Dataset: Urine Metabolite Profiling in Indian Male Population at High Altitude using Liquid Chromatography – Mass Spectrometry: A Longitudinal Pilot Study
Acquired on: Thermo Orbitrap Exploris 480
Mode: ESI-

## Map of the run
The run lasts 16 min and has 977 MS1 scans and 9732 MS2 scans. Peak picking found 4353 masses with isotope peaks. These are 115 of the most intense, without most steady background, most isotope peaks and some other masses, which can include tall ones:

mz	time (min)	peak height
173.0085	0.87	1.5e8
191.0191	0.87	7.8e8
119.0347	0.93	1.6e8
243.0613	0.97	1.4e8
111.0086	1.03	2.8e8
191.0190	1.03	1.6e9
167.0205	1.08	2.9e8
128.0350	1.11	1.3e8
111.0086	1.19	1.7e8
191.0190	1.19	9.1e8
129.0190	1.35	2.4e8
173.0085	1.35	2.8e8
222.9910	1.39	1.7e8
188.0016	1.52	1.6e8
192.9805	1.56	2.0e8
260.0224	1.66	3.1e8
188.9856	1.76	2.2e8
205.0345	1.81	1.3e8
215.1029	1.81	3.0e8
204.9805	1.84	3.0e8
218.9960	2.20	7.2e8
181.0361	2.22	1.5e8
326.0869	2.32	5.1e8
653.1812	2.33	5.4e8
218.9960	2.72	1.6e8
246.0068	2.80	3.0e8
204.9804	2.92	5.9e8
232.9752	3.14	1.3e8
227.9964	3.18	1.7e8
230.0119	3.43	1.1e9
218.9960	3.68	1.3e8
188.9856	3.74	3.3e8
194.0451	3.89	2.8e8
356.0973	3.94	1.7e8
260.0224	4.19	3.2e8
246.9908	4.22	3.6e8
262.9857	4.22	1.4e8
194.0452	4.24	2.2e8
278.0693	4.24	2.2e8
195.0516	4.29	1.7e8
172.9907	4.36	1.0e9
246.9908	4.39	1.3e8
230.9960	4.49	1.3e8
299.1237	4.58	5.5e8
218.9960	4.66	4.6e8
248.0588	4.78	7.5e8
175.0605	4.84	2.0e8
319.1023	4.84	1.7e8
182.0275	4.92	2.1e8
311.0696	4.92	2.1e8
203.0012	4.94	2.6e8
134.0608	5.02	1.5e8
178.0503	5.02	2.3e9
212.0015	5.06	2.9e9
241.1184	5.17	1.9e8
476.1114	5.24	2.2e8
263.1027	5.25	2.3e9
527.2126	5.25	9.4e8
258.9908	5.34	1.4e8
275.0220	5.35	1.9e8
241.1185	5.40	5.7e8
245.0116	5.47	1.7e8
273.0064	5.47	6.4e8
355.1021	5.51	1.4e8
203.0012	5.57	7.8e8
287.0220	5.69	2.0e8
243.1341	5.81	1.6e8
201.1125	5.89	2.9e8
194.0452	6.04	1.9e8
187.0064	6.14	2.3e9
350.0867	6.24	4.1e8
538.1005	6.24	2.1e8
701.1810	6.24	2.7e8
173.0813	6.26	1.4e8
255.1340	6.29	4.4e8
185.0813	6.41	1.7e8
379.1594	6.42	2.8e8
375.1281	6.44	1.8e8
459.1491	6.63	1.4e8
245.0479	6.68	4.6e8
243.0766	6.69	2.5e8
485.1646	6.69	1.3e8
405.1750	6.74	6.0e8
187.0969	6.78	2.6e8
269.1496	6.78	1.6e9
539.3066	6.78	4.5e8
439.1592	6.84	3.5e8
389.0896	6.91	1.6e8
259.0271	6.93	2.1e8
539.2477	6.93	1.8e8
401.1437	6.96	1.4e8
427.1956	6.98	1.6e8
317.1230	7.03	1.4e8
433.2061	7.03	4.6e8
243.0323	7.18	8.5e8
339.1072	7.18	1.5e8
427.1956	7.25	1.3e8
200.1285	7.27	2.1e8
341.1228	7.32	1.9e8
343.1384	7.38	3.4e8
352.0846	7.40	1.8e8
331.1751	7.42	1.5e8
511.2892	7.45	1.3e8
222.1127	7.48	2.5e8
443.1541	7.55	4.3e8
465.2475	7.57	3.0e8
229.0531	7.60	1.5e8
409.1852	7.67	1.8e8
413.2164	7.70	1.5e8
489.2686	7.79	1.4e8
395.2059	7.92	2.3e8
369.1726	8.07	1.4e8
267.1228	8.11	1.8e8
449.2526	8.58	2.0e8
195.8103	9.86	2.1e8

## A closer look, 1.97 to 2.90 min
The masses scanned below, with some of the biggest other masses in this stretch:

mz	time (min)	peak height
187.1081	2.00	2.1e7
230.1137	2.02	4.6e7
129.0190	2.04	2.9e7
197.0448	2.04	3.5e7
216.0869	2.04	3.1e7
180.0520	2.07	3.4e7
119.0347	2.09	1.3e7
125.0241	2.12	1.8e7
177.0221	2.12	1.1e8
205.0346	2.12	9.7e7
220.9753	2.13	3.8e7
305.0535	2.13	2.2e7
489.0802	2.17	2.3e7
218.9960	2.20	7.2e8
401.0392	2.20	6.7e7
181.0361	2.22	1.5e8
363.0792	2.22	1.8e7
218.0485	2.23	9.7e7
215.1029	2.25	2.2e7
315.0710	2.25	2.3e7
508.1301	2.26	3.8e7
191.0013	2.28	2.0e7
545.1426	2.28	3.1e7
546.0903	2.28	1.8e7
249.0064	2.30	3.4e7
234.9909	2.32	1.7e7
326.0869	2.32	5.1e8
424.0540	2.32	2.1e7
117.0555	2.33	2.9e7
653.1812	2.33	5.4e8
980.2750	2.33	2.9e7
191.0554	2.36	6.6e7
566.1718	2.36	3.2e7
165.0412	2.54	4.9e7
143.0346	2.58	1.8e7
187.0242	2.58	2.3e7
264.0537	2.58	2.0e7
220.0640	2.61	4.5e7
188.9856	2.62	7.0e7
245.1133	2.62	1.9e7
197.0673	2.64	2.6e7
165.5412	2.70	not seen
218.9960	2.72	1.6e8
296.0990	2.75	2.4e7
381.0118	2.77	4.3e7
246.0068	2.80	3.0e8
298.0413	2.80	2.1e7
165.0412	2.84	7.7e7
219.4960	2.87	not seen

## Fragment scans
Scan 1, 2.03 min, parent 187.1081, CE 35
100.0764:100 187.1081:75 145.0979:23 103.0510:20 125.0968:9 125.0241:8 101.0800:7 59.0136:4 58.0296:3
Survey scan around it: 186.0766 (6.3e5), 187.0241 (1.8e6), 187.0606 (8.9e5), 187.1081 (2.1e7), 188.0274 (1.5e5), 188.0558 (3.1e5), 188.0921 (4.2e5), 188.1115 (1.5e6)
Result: Fragment formulas: 145.0979 C6H13N2O2-, 103.0510 C3H7N2O2-, 100.0764 C5H10NO-, 59.0136 C2H3O2-. Ion C8H15N2O3-, likely [M-H]- of C8H16N2O3; structure open. Likely class: Carboxylic acids and derivatives.
Candidates for C8H16N2O3 [M-H]-, with the chance of each:
2-amino-3-(pentanoylamino)propanoic acid, CCCCC(=O)NCC(N)C(=O)O: 0.13
something else: 0.87

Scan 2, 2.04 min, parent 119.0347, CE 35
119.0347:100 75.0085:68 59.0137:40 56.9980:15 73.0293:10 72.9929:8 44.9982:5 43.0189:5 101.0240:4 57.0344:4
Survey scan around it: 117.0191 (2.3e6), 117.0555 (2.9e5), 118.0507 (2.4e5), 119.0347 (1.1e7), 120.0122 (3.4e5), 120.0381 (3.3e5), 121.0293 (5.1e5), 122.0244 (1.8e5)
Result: Assigned product ions: 75.0085 C2H3O3-, 73.0293 C3H5O2-, 72.9929 C2HO3-, 59.0137 C2H3O2-, 56.9980 C2HO2-, 44.9982 CHO2-. The ion is C4H7O4-.

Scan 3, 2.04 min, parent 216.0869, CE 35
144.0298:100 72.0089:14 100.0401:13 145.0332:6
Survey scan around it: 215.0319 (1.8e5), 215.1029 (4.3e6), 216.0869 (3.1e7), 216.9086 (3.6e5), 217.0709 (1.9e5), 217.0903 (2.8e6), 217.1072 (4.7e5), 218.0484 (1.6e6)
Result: Assigned product ions: 144.0298 C5H6NO4-, 72.0089 C2H2NO2-. Ion C9H14NO5-, likely [M-H]- of C9H15NO5; structure open.

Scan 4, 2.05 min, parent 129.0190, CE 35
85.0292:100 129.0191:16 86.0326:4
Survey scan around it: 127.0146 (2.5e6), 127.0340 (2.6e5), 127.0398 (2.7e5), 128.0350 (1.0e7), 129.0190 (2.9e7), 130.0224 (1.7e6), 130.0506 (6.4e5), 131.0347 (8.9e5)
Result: Ion C5H5O4-, likely [M-H]- of C5H6O4; structure open.
Candidates for C5H6O4 [M-H]-, with the chance of each:
Itaconic acid, C=C(CC(=O)O)C(=O)O: 0.39
O=C1CCC(C(=O)O)O1: 0.07
3-hydroxy-4-oxopent-2-enoic acid, CC(=O)C(O)=CC(=O)O: 0.07
something else: 0.47

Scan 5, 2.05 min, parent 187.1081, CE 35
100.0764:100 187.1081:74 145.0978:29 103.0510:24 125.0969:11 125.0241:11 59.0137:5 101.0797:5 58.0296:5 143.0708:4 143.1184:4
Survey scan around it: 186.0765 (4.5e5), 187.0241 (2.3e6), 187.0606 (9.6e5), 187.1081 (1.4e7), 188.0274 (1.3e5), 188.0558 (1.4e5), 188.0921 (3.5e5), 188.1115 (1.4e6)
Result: Ion C8H15N2O3-, likely [M-H]- of C8H16N2O3; structure open. Likely class: Carboxylic acids and derivatives.
Candidates for C8H16N2O3 [M-H]-, with the chance of each:
2-amino-3-(pentanoylamino)propanoic acid, CCCCC(=O)NCC(N)C(=O)O: 0.13
something else: 0.87

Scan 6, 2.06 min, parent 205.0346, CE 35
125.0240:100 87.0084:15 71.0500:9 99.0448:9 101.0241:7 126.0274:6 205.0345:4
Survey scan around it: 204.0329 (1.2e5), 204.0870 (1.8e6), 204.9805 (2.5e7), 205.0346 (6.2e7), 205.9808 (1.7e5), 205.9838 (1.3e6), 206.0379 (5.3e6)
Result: Fragment formulas: 125.0240 C6H5O3-, 99.0448 C5H7O2-, 87.0084 C3H3O3-, 71.0500 C4H7O-. [M-H]- of 2-methylcitrate (C7H10O7); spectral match. CC(C(=O)O)C(O)(CC(=O)O)C(=O)O. Belongs to Organic acids and derivatives > Carboxylic acids and derivatives.

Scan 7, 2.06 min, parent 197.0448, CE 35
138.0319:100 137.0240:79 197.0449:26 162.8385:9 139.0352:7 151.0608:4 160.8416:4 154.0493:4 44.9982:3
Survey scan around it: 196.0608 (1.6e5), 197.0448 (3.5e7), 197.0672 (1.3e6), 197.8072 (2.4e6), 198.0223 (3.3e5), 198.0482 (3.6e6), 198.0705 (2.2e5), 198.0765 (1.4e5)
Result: The ion is C9H9O5-. Likely class: Phenols.

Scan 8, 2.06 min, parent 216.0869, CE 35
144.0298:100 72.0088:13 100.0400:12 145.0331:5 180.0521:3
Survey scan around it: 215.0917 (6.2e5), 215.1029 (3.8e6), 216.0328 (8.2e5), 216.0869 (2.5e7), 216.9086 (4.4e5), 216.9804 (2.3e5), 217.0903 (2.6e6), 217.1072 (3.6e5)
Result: Peaks explained: 144.0298 C5H6NO4-, 72.0088 C2H2NO2-. Ion C9H14NO5-, likely [M-H]- of C9H15NO5; structure open.

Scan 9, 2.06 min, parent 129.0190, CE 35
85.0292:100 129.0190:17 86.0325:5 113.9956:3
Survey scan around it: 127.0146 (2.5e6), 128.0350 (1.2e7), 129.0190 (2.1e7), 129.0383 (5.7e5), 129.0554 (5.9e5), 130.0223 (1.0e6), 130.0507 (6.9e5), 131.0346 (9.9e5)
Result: Ion C5H5O4-, likely [M-H]- of C5H6O4; structure open.
Candidates for C5H6O4 [M-H]-, with the chance of each:
Itaconic acid, C=C(CC(=O)O)C(=O)O: 0.39
O=C1CCC(C(=O)O)O1: 0.07
3-hydroxy-4-oxopent-2-enoic acid, CC(=O)C(O)=CC(=O)O: 0.07
something else: 0.47

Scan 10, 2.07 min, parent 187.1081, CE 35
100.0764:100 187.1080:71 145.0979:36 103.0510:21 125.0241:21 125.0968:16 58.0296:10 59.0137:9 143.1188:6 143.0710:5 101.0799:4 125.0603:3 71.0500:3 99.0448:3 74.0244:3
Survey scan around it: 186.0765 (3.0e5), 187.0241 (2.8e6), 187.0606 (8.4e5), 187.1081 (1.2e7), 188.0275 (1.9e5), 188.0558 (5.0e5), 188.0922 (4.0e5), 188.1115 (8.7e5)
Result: Ion C8H15N2O3-, likely [M-H]- of C8H16N2O3; structure open.
Candidates for C8H16N2O3 [M-H]-, with the chance of each:
2-amino-3-(pentanoylamino)propanoic acid, CCCCC(=O)NCC(N)C(=O)O: 0.13
something else: 0.87

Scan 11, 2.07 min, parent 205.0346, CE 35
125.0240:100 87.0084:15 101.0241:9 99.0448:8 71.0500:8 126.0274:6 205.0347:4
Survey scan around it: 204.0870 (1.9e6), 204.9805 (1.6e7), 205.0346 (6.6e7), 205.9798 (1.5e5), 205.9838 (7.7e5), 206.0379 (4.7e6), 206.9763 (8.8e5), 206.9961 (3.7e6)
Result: Assigned product ions: 125.0240 C6H5O3-, 87.0084 C3H3O3-. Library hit: 2-methylcitrate; C7H10O7; [M-H]-; CC(C(=O)O)C(O)(CC(=O)O)C(=O)O. Compound class: Organic acids and derivatives > Carboxylic acids and derivatives.

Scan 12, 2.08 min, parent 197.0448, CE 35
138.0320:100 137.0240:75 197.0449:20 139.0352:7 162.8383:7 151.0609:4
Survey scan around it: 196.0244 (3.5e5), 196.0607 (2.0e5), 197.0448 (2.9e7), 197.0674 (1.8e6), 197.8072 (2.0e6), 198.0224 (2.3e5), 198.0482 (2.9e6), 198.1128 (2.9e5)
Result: The ion is C9H9O5-. Likely class: Phenols.

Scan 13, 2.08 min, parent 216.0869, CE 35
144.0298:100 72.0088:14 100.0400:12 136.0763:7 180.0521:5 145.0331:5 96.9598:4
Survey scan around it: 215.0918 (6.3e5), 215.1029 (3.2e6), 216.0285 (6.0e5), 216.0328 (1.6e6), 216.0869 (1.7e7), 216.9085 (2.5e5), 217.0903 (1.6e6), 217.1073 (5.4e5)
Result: Peaks explained: 144.0298 C5H6NO4-, 136.0763 C8H10NO-, 100.0400 C4H6NO2-, 72.0088 C2H2NO2-. Ion C9H14NO5-, likely [M-H]- of C9H15NO5; structure open.

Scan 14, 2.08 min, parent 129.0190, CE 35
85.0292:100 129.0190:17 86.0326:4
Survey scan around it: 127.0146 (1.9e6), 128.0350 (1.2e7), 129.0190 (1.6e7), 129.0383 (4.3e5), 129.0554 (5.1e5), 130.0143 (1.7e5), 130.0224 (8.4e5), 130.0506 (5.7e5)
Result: Ion C5H5O4-, likely [M-H]- of C5H6O4; structure open.
Candidates for C5H6O4 [M-H]-, with the chance of each:
Itaconic acid, C=C(CC(=O)O)C(=O)O: 0.39
O=C1CCC(C(=O)O)O1: 0.07
3-hydroxy-4-oxopent-2-enoic acid, CC(=O)C(O)=CC(=O)O: 0.07
something else: 0.47

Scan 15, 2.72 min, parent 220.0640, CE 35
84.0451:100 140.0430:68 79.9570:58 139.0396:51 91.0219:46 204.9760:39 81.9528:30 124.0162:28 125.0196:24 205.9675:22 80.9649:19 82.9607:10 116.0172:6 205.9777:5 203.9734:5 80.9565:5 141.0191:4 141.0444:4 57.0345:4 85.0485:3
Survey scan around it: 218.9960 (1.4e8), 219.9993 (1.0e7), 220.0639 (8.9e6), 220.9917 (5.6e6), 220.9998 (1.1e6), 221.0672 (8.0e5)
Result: Peaks explained: 141.0191 C6H5O4-, 139.0396 C7H7O3-, 116.0172 C4H6NOS-, 91.0219 C3H7OS-, 84.0451 C4H6NO-, 80.9649 HO3S-. Ion C8H14NO4S-, likely [M-H]- of C8H15NO4S; structure open. Likely class: Carboxylic acids and derivatives.
Candidates for C8H15NO4S [M-H]-, with the chance of each:
N-Acetyl-S- (3-hydroxypropyl)-cysteine, CC(=O)NC(CSCCCO)C(=O)O: 0.10
N-Acetyl-S-(2-hydroxypropyl)-cysteine, CC(=O)NC(CSCC(C)O)C(=O)O: 0.09
something else: 0.81

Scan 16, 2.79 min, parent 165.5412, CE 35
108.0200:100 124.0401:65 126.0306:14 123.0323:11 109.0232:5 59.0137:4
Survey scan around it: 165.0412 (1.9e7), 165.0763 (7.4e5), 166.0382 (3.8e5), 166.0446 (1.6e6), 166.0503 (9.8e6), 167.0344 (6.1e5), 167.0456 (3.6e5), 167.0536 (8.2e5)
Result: Unknown.

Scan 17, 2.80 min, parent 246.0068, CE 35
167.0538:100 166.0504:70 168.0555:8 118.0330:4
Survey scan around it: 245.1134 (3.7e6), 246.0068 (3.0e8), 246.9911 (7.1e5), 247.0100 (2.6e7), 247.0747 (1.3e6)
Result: Mass differences fit SO3 to 166.0504. Ion C8H8NO6S-, likely [M-H]- of C8H9NO6S; structure open. Some main peaks are unassigned, so the spectrum may be mixed.

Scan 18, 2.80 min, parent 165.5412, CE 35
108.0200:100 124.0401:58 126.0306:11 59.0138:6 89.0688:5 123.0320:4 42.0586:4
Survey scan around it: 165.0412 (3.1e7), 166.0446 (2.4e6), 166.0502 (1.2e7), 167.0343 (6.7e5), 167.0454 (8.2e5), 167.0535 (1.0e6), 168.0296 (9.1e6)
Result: Unknown.

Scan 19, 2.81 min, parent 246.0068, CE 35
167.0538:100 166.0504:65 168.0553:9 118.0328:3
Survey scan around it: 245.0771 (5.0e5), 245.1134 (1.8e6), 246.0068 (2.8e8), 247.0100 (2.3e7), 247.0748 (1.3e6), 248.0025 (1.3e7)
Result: Mass differences fit SO3 to 166.0504. Ion C8H8NO6S-, likely [M-H]- of C8H9NO6S; structure open. Some main peaks are unassigned, so the spectrum may be mixed.

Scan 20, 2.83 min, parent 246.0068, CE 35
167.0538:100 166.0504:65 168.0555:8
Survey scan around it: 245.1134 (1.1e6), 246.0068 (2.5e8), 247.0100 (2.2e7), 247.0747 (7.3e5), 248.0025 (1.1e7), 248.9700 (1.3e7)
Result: Mass differences fit SO3 to 166.0504. Ion C8H8NO6S-, likely [M-H]- of C8H9NO6S; structure open. Some main peaks are unassigned, so the spectrum may be mixed.

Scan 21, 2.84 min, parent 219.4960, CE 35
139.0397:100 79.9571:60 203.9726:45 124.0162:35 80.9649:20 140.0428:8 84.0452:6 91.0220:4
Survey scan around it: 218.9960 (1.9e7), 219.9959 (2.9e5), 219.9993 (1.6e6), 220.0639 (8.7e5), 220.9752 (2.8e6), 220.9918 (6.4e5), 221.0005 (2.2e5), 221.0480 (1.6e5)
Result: No annotation.

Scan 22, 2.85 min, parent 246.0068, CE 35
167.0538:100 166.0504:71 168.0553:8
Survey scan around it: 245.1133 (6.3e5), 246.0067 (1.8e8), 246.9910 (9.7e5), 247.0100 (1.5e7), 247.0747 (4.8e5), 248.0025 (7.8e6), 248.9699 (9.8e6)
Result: Mass differences fit SO3 to 166.0504. Ion C8H8NO6S-, likely [M-H]- of C8H9NO6S; structure open. Some main peaks are unassigned, so the spectrum may be mixed.

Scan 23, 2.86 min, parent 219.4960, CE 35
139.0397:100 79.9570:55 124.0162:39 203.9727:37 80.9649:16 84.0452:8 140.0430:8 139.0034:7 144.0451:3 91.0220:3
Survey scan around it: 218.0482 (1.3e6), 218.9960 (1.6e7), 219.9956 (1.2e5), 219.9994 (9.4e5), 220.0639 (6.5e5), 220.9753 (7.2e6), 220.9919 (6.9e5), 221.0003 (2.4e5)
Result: Unknown.

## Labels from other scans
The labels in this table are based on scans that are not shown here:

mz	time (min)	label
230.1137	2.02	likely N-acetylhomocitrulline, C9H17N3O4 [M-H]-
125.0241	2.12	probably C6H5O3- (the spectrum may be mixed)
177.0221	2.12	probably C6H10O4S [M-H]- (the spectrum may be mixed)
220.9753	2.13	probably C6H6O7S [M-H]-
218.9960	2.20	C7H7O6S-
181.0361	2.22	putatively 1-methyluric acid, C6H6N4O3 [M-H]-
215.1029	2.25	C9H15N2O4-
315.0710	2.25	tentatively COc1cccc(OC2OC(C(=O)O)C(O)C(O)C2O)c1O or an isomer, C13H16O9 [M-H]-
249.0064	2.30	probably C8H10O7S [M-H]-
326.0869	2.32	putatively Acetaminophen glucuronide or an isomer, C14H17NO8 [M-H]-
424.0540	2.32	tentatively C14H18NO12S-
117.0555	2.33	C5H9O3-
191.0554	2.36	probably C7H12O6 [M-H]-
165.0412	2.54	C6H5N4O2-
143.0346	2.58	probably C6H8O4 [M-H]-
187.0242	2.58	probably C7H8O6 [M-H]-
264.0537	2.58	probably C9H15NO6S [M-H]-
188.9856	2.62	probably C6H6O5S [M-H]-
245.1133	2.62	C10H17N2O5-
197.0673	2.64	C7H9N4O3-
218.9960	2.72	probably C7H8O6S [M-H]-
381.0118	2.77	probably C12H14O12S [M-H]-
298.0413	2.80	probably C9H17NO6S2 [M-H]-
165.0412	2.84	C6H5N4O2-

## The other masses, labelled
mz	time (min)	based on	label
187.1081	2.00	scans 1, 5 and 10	probably C8H16N2O3 [M-H]-
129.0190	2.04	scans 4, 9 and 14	probably C5H6O4 [M-H]-
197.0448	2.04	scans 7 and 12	C9H9O5-
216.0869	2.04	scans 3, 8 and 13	probably C9H15NO5 [M-H]-
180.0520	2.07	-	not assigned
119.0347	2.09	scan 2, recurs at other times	C4H7O4- (perhaps background, or a peak's tail)
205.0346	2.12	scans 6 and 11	putatively 2-methylcitrate, C7H10O7 [M-H]-
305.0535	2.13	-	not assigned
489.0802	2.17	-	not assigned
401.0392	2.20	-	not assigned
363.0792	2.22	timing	probably [2M-H]- of the molecule that gives 181.0361 (putatively 1-methyluric acid)
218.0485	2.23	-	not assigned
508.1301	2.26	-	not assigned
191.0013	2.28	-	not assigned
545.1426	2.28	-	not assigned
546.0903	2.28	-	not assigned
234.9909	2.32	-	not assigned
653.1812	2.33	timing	probably [2M-H]- of the molecule that gives 326.0869 (putatively Acetaminophen glucuronide or an isomer)
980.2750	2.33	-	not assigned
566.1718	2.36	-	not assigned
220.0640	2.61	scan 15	probably C8H15NO4S [M-H]-
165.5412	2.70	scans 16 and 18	not assigned
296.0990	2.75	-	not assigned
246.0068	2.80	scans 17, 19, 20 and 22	probably C8H9NO6S [M-H]- (the spectrum may be mixed)
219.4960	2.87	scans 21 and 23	not assigned

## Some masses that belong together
- At 2.22 min, 2 masses probably come from one molecule, putatively 1-methyluric acid (C6H6N4O3): 181.0361 [M-H]- and 363.0792 [2M-H]-.
- At 2.32 min, 2 masses probably come from one molecule, putatively Acetaminophen glucuronide or an isomer (C14H17NO8): 326.0869 [M-H]- and 653.1812 [2M-H]-.